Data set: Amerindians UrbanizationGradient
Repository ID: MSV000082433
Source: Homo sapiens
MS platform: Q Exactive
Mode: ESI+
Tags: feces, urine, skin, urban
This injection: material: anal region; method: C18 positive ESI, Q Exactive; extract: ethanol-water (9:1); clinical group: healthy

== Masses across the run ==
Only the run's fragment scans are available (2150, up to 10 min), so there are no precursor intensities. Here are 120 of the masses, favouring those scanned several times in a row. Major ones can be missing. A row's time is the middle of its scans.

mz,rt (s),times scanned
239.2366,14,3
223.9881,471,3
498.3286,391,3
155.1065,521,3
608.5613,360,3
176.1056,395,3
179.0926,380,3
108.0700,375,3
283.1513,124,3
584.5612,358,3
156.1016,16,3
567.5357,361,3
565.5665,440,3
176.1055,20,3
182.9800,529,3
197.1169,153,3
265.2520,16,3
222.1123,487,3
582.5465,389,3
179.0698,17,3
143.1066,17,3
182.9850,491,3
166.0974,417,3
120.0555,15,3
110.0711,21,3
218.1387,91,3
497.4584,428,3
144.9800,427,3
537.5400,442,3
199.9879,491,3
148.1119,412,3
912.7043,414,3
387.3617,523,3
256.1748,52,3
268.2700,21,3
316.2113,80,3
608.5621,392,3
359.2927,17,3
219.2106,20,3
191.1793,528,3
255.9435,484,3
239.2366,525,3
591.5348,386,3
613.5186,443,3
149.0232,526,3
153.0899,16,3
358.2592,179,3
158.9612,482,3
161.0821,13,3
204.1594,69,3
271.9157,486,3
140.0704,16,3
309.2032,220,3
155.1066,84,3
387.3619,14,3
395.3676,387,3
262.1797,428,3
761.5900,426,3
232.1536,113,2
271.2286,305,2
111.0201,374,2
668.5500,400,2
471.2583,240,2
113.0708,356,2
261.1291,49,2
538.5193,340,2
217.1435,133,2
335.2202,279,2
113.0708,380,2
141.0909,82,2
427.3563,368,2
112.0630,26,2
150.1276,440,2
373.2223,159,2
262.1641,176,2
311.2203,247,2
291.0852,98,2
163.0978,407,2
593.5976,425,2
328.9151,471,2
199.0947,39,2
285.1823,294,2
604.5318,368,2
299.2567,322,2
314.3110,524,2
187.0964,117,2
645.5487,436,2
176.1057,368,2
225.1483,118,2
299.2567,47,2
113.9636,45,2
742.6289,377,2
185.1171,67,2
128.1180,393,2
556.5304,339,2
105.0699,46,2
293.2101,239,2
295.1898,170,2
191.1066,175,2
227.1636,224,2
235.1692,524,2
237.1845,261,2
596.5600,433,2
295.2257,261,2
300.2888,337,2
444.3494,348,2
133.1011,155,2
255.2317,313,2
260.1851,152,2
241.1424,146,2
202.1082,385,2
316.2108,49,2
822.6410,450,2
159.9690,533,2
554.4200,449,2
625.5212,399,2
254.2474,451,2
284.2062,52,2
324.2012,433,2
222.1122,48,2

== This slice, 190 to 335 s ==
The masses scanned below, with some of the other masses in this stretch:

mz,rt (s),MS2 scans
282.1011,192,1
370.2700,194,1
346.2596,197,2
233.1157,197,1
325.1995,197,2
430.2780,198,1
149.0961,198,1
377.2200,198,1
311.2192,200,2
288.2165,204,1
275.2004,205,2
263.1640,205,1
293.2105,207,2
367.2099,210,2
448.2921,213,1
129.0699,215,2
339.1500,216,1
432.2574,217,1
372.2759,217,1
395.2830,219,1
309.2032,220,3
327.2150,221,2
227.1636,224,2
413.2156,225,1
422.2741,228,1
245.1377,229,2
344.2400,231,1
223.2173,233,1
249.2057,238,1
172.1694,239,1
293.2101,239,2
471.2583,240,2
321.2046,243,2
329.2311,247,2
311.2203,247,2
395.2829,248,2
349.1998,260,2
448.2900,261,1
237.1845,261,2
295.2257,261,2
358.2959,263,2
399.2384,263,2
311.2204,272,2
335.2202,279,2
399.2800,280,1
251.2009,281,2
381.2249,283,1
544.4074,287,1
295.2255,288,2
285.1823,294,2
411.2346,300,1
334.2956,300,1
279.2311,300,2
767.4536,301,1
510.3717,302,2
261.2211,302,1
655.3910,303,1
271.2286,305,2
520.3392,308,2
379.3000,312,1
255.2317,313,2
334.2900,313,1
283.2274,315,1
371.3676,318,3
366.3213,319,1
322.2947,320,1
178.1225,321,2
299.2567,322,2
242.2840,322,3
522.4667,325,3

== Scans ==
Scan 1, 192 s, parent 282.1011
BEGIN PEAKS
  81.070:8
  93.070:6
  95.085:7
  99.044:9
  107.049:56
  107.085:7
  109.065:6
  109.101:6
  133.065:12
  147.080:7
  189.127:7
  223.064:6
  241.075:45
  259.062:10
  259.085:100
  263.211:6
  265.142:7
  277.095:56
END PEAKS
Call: Fragments with one fitting formula: 109.101 C8H13+, 107.085 C8H11+, 95.085 C7H11+, 93.070 C7H9+, 81.070 C6H9+.

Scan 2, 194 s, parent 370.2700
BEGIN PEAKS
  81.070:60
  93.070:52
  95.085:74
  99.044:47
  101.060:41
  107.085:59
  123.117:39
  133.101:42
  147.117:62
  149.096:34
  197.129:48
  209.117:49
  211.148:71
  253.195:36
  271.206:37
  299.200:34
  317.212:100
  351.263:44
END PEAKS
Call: Candidate ion formulas, none certain: C19H36N3O4+, score 0.27. Fragments with one fitting formula: 147.117 C11H15+, 107.085 C8H11+, 95.085 C7H11+, 93.070 C7H9+, 81.070 C6H9+.

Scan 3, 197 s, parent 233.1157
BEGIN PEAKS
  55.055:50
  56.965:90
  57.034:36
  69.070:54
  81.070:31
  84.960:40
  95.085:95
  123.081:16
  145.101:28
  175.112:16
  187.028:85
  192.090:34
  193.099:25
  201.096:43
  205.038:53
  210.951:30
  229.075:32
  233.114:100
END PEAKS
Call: Fragments with one fitting formula: 95.085 C7H11+, 81.070 C6H9+, 69.070 C5H9+, 57.034 C3H5O+, 55.055 C4H7+.

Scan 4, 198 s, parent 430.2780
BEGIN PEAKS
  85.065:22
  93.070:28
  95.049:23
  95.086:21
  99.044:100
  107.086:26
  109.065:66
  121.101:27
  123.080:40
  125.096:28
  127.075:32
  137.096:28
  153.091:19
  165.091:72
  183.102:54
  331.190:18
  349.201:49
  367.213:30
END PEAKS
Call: C22H40NO7+; most likely C22H36O7 as [M+NH4]+. No structure assigned. This scan alone may not settle the call.

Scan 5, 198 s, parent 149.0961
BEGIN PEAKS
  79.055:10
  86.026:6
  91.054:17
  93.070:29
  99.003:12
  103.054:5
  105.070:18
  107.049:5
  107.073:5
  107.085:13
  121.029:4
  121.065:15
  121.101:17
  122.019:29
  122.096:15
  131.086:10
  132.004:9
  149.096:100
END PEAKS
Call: The ion is C10H13O+.

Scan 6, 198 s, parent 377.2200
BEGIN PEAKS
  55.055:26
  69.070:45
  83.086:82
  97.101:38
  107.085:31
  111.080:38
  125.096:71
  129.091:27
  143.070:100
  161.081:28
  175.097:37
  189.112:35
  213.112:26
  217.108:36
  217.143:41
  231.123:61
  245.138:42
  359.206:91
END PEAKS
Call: Candidate ion formulas, none certain: C19H29N4O4+, score 0.11. Fragments with one fitting formula: 107.085 C8H11+, 97.101 C7H13+, 83.086 C6H11+, 69.070 C5H9+, 55.055 C4H7+.

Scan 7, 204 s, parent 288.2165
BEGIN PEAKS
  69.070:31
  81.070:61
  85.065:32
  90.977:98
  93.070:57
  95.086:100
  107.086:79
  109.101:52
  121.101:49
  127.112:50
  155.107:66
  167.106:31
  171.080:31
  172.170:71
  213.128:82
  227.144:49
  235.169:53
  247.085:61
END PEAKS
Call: Ion formula probably C15H30NO4+.

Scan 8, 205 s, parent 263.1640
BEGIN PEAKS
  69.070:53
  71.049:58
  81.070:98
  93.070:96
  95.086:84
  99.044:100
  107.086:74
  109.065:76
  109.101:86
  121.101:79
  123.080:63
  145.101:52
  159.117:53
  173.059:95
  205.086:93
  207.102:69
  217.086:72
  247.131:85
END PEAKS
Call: C16H23O3+; most likely C16H22O3 as [M+H]+. No structure assigned.

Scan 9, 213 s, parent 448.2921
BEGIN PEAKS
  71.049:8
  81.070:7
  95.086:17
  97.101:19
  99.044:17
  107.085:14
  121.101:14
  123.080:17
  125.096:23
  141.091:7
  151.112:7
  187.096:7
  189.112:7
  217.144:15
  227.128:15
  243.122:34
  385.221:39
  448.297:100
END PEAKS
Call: Candidate ion formulas, none certain: C22H42NO8+, score 0.18. Fragments with one fitting formula: 107.085 C8H11+, 97.101 C7H13+, 95.086 C7H11+, 81.070 C6H9+, 71.049 C4H7O+.

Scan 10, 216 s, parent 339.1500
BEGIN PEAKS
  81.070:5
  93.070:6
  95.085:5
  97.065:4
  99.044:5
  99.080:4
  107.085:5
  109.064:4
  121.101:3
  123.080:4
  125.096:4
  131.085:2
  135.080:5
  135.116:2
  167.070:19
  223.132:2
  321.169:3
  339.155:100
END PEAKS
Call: Fragments with one fitting formula: 135.116 C10H15+, 107.085 C8H11+, 95.085 C7H11+, 93.070 C7H9+, 81.070 C6H9+.

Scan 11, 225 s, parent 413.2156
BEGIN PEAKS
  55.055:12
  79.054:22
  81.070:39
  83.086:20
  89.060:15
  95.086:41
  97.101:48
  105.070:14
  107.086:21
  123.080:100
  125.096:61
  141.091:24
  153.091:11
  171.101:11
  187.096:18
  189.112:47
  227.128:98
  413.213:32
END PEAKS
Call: Ion formula probably C19H34NaO8+. This ion alone may not settle the call.

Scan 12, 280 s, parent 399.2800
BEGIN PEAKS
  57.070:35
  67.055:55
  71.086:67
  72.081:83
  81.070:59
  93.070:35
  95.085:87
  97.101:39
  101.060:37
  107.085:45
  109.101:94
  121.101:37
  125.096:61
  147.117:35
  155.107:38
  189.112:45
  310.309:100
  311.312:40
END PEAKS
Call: Fragments with one fitting formula: 109.101 C8H13+, 95.085 C7H11+, 81.070 C6H9+, 72.081 C4H10N+, 71.086 C5H11+.

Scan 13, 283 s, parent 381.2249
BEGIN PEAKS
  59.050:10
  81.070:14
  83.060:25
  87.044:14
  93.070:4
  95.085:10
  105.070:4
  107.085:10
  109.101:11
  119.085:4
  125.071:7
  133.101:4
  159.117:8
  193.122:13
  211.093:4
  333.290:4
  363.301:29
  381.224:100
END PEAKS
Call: Ion formula probably C21H33O6+. This ion alone may not settle the call.

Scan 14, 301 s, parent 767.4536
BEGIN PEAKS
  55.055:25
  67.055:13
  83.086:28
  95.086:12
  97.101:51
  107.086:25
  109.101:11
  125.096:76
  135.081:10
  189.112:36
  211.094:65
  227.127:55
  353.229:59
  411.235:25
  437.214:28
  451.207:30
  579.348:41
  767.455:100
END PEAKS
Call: Ion formula probably C39H68NaO13+. This ion alone may not settle the call.

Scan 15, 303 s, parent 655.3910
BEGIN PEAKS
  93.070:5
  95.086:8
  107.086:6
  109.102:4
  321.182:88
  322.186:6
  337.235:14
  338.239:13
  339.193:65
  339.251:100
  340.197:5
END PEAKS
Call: Ion formula probably C40H56NaO6+. This scan alone may not settle the call.

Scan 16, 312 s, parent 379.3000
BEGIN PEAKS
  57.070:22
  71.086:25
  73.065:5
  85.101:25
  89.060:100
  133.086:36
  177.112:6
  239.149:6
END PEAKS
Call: Fragments with one fitting formula: 89.060 C4H9O2+, 85.101 C6H13+, 71.086 C5H11+, 57.070 C4H9+. Commonly read as 89.060 (polyethylene glycol unit), though other structures fit.

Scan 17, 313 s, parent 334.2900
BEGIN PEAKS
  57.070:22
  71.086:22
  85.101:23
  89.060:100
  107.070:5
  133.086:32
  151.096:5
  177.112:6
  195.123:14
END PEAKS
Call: Fragments with one fitting formula: 89.060 C4H9O2+, 85.101 C6H13+, 71.086 C5H11+, 57.070 C4H9+. Commonly read as 89.060 (polyethylene glycol unit), though other structures fit.

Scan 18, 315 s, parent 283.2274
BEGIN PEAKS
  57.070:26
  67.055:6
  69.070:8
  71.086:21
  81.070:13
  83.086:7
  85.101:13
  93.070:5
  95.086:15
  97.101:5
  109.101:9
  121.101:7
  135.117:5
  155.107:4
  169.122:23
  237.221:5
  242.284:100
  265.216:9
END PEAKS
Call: The ion is C17H31O3+. This scan alone may not settle the call.

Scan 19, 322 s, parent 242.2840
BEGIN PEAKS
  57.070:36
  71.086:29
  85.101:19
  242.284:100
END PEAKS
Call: The ion is C16H36N+. Class: Organonitrogen compounds.

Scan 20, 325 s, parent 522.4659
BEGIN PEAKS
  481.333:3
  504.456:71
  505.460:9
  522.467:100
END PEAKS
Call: Candidate ion formulas, none certain: C36H60NO+, score 0.84. The first would be C36H59NO as [M+H]+. Losses from the precursor: H2O to 504.456.

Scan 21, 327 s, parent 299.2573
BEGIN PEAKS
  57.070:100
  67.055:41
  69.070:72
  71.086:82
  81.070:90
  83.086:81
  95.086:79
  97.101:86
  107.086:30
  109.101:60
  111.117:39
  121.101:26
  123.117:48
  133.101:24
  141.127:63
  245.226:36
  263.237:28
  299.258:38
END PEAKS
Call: The ion is C18H35O3+.

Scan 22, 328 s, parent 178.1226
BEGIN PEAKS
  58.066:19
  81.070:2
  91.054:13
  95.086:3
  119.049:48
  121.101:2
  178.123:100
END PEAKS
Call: Fragments: 119.049 C8H7O+, 95.086 C7H11+, 91.054 C7H7+, 58.066 C3H8N+. The ion is C11H16NO+.
Structure candidates for C11H16NO [M]+, most likely first:
- (3-formylphenyl)methyl-trimethylazanium, C[N+](C)(C)Cc1cccc(C=O)c1 (30%)
- (2-formylphenyl)methyl-trimethylazanium, C[N+](C)(C)Cc1ccccc1C=O (27%)
- trimethyl(phenacyl)azanium, C[N+](C)(C)CC(=O)c1ccccc1 (16%)
- (4-formylphenyl)methyl-trimethylazanium, C[N+](C)(C)Cc1ccc(C=O)cc1 (4%)
- not listed (23%)

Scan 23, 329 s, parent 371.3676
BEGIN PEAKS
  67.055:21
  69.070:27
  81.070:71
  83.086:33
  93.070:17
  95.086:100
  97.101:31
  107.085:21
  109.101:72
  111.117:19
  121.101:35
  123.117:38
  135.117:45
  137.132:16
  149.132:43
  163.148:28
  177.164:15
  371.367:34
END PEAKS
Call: The ion is C27H47+. Class: Steroids and steroid derivatives.

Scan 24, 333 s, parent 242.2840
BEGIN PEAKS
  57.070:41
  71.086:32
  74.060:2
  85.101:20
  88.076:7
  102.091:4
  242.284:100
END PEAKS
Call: Fragments: 85.101 C6H13+, 71.086 C5H11+, 57.070 C4H9+. The ion is C16H36N+. Class: Organonitrogen compounds.

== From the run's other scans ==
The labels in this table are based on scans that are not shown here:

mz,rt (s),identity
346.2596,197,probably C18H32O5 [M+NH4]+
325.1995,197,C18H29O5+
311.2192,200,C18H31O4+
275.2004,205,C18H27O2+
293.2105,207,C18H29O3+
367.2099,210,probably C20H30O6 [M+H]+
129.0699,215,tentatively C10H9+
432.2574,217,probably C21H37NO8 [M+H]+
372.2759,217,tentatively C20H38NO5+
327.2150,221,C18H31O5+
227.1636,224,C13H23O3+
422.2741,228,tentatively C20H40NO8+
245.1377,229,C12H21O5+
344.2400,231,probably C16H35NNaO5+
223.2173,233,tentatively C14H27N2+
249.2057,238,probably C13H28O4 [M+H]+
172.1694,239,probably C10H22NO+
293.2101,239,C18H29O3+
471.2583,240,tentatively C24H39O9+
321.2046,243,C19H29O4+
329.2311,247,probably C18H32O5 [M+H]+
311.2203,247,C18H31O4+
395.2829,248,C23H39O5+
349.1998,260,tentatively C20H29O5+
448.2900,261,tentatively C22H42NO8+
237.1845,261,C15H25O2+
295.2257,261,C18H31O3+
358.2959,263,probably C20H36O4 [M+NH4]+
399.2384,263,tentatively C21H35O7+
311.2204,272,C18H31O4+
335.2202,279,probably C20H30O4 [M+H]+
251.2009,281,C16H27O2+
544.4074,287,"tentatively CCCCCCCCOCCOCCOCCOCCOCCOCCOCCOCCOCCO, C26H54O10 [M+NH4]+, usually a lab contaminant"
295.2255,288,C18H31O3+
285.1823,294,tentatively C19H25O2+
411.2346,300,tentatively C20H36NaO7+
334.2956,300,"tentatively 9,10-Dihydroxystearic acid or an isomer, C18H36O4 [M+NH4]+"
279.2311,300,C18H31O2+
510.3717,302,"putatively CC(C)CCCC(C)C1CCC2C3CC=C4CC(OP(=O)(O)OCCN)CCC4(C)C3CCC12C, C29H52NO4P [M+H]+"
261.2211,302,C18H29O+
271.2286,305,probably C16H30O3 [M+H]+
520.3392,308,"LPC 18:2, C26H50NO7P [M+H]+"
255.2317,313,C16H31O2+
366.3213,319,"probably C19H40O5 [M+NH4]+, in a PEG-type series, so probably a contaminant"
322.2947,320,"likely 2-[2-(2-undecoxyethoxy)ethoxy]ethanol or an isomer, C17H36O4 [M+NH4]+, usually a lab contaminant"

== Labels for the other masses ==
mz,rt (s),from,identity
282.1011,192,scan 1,not assigned
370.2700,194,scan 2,not assigned
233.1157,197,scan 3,not assigned
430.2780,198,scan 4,probably C22H36O7 [M+NH4]+
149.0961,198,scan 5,C10H13O+
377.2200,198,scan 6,not assigned
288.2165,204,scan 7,tentatively C15H30NO4+
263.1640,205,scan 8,probably C16H22O3 [M+H]+
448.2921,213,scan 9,not assigned
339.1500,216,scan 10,not assigned
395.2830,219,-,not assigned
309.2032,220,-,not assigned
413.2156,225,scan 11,tentatively C19H34NaO8+
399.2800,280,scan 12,not assigned
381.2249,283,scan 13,tentatively C21H33O6+
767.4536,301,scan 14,tentatively C39H68NaO13+
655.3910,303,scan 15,tentatively C40H56NaO6+
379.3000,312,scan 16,not assigned
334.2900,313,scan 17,not assigned
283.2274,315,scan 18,probably C17H31O3+
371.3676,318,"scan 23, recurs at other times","C27H47+ (perhaps background, or a peak's tail)"
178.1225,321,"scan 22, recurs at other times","C11H16NO+ (perhaps background, or a peak's tail)"
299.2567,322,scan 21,C18H35O3+
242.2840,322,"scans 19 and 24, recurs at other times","C16H36N+ (perhaps background, or a peak's tail)"
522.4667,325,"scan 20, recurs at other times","not assigned (perhaps background, or a peak's tail)"